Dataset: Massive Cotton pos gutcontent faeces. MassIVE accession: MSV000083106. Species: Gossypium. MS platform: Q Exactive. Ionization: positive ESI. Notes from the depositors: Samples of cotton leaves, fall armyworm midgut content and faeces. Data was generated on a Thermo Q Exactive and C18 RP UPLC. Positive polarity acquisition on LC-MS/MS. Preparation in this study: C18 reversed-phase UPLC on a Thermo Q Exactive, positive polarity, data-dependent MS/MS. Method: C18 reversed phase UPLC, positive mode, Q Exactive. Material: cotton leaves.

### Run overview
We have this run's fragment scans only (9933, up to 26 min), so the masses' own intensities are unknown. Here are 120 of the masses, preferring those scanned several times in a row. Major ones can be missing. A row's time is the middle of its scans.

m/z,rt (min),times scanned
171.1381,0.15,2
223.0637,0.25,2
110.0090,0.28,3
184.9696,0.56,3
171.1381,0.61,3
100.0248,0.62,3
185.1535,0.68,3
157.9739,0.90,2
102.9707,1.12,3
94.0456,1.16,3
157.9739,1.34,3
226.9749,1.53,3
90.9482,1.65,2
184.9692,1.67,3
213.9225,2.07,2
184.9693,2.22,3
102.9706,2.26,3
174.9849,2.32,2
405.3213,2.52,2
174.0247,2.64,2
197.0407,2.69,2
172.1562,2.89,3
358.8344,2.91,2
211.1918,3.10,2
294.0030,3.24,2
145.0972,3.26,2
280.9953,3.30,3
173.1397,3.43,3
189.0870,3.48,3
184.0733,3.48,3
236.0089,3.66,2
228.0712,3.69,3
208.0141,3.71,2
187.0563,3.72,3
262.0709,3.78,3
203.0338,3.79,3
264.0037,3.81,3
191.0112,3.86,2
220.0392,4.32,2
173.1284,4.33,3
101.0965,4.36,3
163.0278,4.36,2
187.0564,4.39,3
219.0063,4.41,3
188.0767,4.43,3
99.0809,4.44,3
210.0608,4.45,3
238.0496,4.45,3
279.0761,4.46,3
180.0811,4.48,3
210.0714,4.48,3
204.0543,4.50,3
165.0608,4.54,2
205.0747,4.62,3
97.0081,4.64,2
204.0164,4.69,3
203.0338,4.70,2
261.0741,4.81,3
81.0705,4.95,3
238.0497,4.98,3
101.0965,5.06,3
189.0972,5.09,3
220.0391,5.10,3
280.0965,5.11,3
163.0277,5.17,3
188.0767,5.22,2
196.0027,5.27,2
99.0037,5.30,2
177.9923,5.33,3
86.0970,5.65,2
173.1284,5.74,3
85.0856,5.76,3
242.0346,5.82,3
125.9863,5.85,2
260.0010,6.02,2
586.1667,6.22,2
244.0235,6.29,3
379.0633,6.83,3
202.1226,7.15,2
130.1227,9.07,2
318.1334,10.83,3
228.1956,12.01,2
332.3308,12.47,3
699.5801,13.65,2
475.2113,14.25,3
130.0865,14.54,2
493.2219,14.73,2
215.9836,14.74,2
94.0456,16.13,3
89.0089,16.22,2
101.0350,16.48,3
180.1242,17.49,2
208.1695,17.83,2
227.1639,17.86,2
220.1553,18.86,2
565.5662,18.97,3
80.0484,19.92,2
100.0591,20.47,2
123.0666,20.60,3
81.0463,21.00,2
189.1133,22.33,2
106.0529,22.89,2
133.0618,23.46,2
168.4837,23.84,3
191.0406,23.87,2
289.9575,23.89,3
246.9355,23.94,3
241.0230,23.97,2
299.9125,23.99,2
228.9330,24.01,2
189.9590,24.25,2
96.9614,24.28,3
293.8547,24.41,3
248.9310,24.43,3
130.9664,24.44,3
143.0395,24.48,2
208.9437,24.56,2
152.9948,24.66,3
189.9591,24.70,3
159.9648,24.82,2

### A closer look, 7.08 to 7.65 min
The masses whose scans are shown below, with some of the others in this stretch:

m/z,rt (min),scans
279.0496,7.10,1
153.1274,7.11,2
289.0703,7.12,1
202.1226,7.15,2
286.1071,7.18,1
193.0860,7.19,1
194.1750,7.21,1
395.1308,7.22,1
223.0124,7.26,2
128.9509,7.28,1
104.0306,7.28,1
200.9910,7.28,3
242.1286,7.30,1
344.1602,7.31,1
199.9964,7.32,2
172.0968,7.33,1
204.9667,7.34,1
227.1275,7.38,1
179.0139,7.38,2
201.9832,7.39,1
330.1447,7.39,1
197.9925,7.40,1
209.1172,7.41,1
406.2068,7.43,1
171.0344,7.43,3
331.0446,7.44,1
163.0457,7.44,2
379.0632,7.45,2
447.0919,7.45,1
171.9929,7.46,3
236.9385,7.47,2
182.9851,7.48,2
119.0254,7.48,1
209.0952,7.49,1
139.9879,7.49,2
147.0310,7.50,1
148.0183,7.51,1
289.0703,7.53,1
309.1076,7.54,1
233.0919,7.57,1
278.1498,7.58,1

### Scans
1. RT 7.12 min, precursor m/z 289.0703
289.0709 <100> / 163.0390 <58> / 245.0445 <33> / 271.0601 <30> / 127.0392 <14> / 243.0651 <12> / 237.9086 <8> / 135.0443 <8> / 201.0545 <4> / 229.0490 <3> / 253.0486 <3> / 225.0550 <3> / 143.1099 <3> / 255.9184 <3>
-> Likely formula C15H12O6 ([M+H]+, ion C15H13O6+).
Peaks:
- 127.0392 C6H7O3+
- 135.0443 C8H7O2+
- 163.0390 C9H7O3+
- 201.0545 C12H9O3+
- 225.0550 C14H9O3+
- 245.0445 C13H9O5+
- 289.0709 precursor

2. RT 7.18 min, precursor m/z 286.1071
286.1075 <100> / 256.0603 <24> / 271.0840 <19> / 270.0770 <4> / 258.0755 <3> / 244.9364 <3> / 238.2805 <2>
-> Likely formula C16H15NO4 ([M+H]+, ion C16H16NO4+).

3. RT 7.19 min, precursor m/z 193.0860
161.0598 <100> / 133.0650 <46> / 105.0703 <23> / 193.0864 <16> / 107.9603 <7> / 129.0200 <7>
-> Ion formula C11H13O3+; adduct and structure open. Class: Phenols.
Peaks:
- 105.0703 C8H9+
- 133.0650 C9H9O+
- 161.0598 C10H9O2+
- 193.0864 precursor

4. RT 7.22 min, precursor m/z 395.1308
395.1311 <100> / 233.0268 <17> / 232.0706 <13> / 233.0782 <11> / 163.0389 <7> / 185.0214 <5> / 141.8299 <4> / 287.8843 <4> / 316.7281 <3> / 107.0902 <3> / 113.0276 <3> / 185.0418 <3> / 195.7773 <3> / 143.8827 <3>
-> [M+Na]+ of C17H24O9; a weak lead is Syringin, COc1cc(C=CCO)cc(OC)c1OC1OC(CO)C(O)C(O)C1O or something close to it.
Chance of each structure for C17H24O9 [M+Na]+:
- Syringin, COc1cc(C=CCO)cc(OC)c1OC1OC(CO)C(O)C(O)C1O, p=39%
- COc1cc(C=CCO)cc(CO)c1OC1OC(CO)C(O)C(O)C1O, p=5%
- something else, p=56%
Peaks:
- 163.0389 C9H7O3+
- 185.0214 C9H6NaO3+
- 185.0418 C6H10NaO5+
- 232.0706 C11H13NaO4+•
- 233.0268 C6H10NaO8+
- 395.1311 precursor

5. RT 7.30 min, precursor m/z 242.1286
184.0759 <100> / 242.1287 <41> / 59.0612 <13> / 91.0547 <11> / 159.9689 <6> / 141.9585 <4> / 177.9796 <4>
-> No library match. Ranked ion formulas (unconfirmed): C14H16N3O+, score 0.82. The first would be C14H15N3O as [M+H]+. If C14H16N3O+: peaks explained: 184.0759 C12H10NO+, 91.0547 C7H7+, 59.0612 C2H7N2+.

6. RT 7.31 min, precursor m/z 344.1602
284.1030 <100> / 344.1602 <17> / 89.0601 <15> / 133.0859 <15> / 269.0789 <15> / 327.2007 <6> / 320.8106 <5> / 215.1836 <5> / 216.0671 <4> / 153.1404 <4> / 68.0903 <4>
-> Best ion formula, uncertain: C18H22N3O4+.

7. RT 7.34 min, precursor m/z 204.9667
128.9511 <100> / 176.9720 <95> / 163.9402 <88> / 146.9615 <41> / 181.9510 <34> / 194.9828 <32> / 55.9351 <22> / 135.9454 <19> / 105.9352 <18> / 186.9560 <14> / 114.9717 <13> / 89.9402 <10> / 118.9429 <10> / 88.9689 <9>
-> Likely inorganic or metal-containing ion.

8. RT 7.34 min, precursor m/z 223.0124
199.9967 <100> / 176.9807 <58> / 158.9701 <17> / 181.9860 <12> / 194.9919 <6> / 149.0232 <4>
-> Likely metal adduct ion.

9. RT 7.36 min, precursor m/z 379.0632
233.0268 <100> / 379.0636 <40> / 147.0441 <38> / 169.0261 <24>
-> [M+Na]+ of C15H16O10; best candidate, uncertain: Coumaroyl + C6H9O8, O=C(C=Cc1ccc(O)cc1)OC(C(=O)O)C(O)C(O)C(O)C(=O)O.
Chance of each structure for C15H16O10 [M+Na]+:
- Coumaroyl + C6H9O8, O=C(C=Cc1ccc(O)cc1)OC(C(=O)O)C(O)C(O)C(O)C(=O)O, p=65%
- something else, p=35%
Peaks:
- 147.0441 C9H7O2+
- 169.0261 C9H6NaO2+
- 233.0268 C6H10NaO8+
- 379.0636 precursor

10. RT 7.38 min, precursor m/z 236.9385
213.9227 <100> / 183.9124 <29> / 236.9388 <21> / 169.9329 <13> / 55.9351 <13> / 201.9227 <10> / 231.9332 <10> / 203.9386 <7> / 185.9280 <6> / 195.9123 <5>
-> Likely inorganic or metal-containing ion.

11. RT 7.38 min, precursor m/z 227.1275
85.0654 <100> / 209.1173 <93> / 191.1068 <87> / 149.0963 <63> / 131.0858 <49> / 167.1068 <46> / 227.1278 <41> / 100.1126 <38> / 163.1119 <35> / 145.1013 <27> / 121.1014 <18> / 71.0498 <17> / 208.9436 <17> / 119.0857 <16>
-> Ion formula C12H19O4+; adduct and structure open. Class: Fatty Acyls.
Peaks:
- 71.0498 C4H7O+
- 85.0654 C5H9O+
- 119.0857 C9H11+
- 121.1014 C9H13+
- 131.0858 C10H11+
- 145.1013 C11H13+
- 149.0963 C10H13O+
- 163.1119 C11H15O+
- 167.1068 C10H15O2+
- 191.1068 C12H15O2+
- 209.1173 C12H17O3+
- 227.1278 precursor

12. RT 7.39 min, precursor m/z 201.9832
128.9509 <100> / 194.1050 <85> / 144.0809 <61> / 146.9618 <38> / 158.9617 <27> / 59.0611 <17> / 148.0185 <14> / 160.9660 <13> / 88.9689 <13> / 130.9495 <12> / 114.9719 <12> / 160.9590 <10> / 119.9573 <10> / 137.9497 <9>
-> Likely inorganic or metal-containing ion.

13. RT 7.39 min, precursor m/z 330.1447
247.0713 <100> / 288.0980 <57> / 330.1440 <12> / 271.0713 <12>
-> Best ion formula, uncertain: C17H20N3O4+.

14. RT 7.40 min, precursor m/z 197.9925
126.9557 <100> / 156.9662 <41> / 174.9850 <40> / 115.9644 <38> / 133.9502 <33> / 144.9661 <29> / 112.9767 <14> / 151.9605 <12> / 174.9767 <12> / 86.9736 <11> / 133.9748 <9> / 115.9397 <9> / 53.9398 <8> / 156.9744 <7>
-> Likely inorganic or metal-containing ion.

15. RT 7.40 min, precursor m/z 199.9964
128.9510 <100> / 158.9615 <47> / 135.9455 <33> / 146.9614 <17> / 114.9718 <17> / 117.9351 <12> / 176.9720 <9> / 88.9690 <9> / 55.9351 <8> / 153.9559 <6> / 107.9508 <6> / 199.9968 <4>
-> Likely inorganic or metal-containing ion.

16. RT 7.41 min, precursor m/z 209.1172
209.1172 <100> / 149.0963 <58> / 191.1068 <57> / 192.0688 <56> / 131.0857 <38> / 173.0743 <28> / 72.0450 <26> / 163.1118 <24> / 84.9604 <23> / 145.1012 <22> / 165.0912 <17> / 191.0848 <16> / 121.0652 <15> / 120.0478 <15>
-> Ion formula C12H17O3+; adduct and structure open.
Peaks:
- 121.0652 C8H9O+
- 131.0857 C10H11+
- 145.1012 C11H13+
- 149.0963 C10H13O+
- 163.1118 C11H15O+
- 165.0912 C10H13O2+
- 191.1068 C12H15O2+
- 209.1172 precursor

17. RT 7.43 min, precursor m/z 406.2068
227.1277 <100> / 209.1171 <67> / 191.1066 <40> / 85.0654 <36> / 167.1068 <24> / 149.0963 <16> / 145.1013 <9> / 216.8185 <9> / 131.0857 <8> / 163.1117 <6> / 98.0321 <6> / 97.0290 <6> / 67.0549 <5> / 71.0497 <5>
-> [M+NH4]+ of C18H28O9; probably 12:4+3O fatty acyl hexoside, O=C(O)CC1CCC(=O)C1CC=CCCOC1OC(CO)C(O)C(O)C1O or a near isomer. Class: Fatty Acyls.
Chance of each structure for C18H28O9 [M+NH4]+:
- 12:4+3O fatty acyl hexoside, O=C(O)CC1CCC(=O)C1CC=CCCOC1OC(CO)C(O)C(O)C1O, p=34%
- beta-Glucopyranosyl-11-hydroxyjasmonic acid, CC(C=CCC1C(=O)CCC1CC(=O)O)OC1OC(CO)C(O)C(O)C1O, p=9%
- O=C(O)CC1CCC(=O)C1CC=CCCOC1C(CO)OC(O)C(O)C1O, p=6%
- CC(C=CCC1C(=O)CCC1CC(=O)O)OC1(O)C(CO)OCC(O)C1O, p=3%
- something else, p=48%
Peaks:
- 67.0549 C5H7+
- 71.0497 C4H7O+
- 85.0654 C5H9O+
- 97.0290 C5H5O2+
- 131.0857 C10H11+
- 145.1013 C11H13+
- 149.0963 C10H13O+
- 163.1117 C11H15O+
- 167.1068 C10H15O2+
- 191.1066 C12H15O2+
- 209.1171 C12H17O3+
- 227.1277 C12H19O4+

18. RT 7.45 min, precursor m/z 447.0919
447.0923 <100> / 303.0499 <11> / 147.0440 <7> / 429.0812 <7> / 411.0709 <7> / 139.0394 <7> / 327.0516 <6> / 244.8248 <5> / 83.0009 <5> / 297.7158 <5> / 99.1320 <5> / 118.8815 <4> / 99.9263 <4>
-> Ion formula C21H19O11+; adduct and structure open.

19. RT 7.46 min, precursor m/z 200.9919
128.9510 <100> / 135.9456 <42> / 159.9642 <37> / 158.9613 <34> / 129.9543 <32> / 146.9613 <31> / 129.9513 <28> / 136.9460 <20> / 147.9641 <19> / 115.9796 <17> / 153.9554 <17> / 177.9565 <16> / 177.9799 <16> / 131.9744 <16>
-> Likely inorganic or metal-containing ion.

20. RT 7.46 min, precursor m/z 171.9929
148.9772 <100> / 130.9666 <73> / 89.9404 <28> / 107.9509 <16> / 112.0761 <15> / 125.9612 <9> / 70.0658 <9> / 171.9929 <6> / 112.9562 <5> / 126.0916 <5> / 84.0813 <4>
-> Likely inorganic or metal-containing ion.

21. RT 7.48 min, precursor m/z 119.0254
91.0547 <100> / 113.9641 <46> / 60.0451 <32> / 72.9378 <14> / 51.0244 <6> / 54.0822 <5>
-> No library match. Formula: undetermined.

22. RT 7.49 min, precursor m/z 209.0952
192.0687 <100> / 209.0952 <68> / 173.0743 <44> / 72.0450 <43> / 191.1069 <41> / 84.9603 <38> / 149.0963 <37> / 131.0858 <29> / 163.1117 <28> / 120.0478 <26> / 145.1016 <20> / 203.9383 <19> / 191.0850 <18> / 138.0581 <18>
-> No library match. Ranked ion formulas (unconfirmed): C7H17N2O3S+, score 0.10. Neutral losses: NH3 to 192.0687, H2O to 191.0850, 2 H2O to 173.0743. Fragments with one fitting formula: 145.1016 C11H13+, 131.0858 C10H11+, 72.0450 C3H6NO+.

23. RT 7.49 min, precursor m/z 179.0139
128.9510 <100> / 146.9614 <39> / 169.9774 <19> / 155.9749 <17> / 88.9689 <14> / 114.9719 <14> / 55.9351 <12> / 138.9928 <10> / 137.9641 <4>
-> Likely inorganic or metal-containing ion.

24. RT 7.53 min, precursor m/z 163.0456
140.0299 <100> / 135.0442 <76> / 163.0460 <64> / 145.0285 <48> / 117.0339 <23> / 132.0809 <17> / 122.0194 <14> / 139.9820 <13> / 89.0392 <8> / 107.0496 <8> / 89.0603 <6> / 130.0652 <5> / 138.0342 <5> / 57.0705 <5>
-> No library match. Formula: undetermined. Fragments with one fitting formula: 130.0652 C9H8N+, 89.0392 C7H5+.

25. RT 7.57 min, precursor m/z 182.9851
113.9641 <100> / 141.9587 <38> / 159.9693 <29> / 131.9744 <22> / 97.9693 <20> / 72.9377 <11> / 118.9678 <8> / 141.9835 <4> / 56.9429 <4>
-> Likely inorganic or metal-containing ion.

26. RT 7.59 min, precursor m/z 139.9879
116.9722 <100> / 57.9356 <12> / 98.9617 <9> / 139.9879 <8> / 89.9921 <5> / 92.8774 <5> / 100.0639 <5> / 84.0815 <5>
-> Likely inorganic or metal-containing ion.

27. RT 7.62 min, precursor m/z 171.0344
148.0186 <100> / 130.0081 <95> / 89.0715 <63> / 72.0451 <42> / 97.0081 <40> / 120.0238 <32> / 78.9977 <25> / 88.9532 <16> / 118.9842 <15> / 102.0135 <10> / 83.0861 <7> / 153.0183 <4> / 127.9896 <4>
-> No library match. Formula: undetermined.

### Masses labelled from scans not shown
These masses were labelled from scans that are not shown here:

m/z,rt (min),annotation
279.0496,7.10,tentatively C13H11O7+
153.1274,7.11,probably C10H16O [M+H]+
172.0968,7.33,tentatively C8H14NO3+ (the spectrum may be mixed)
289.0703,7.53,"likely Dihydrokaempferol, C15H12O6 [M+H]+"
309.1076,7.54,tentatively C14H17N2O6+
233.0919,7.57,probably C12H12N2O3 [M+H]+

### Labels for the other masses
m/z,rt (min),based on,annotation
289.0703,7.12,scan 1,probably C15H12O6 [M+H]+
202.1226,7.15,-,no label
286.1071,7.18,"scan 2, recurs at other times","probably C16H15NO4 [M+H]+ (perhaps background, or a peak's tail)"
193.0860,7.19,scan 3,C11H13O3+
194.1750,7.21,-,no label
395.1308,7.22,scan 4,"tentatively Syringin or an isomer, C17H24O9 [M+Na]+"
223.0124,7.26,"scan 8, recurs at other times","probably a metal adduct ion (perhaps background, or a peak's tail)"
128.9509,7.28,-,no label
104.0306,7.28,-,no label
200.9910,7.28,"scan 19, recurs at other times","probably an inorganic or metal-containing ion (perhaps background, or a peak's tail)"
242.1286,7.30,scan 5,no label
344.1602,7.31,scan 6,tentatively C18H22N3O4+
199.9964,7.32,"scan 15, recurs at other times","probably an inorganic or metal-containing ion (perhaps background, or a peak's tail)"
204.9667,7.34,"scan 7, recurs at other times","probably an inorganic or metal-containing ion (perhaps background, or a peak's tail)"
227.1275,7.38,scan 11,C12H19O4+
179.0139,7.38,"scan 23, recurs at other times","probably an inorganic or metal-containing ion (perhaps background, or a peak's tail)"
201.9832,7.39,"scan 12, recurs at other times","probably an inorganic or metal-containing ion (perhaps background, or a peak's tail)"
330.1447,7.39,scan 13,tentatively C17H20N3O4+
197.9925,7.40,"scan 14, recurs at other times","probably an inorganic or metal-containing ion (perhaps background, or a peak's tail)"
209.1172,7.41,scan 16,C12H17O3+
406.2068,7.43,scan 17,"likely 12:4+3O fatty acyl hexoside or an isomer, C18H28O9 [M+NH4]+"
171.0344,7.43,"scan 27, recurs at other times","no label (perhaps background, or a peak's tail)"
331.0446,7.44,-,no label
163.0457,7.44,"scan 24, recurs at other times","no label (perhaps background, or a peak's tail)"
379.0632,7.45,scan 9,"tentatively Coumaroyl + C6H9O8, C15H16O10 [M+Na]+"
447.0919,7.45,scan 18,probably C21H19O11+
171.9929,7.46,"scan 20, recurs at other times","probably an inorganic or metal-containing ion (perhaps background, or a peak's tail)"
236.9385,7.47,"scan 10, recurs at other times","probably an inorganic or metal-containing ion (perhaps background, or a peak's tail)"
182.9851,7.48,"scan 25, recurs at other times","probably an inorganic or metal-containing ion (perhaps background, or a peak's tail)"
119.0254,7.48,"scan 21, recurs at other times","no label (perhaps background, or a peak's tail)"
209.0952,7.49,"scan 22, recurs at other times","no label (perhaps background, or a peak's tail)"
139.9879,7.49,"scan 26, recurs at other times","probably an inorganic or metal-containing ion (perhaps background, or a peak's tail)"
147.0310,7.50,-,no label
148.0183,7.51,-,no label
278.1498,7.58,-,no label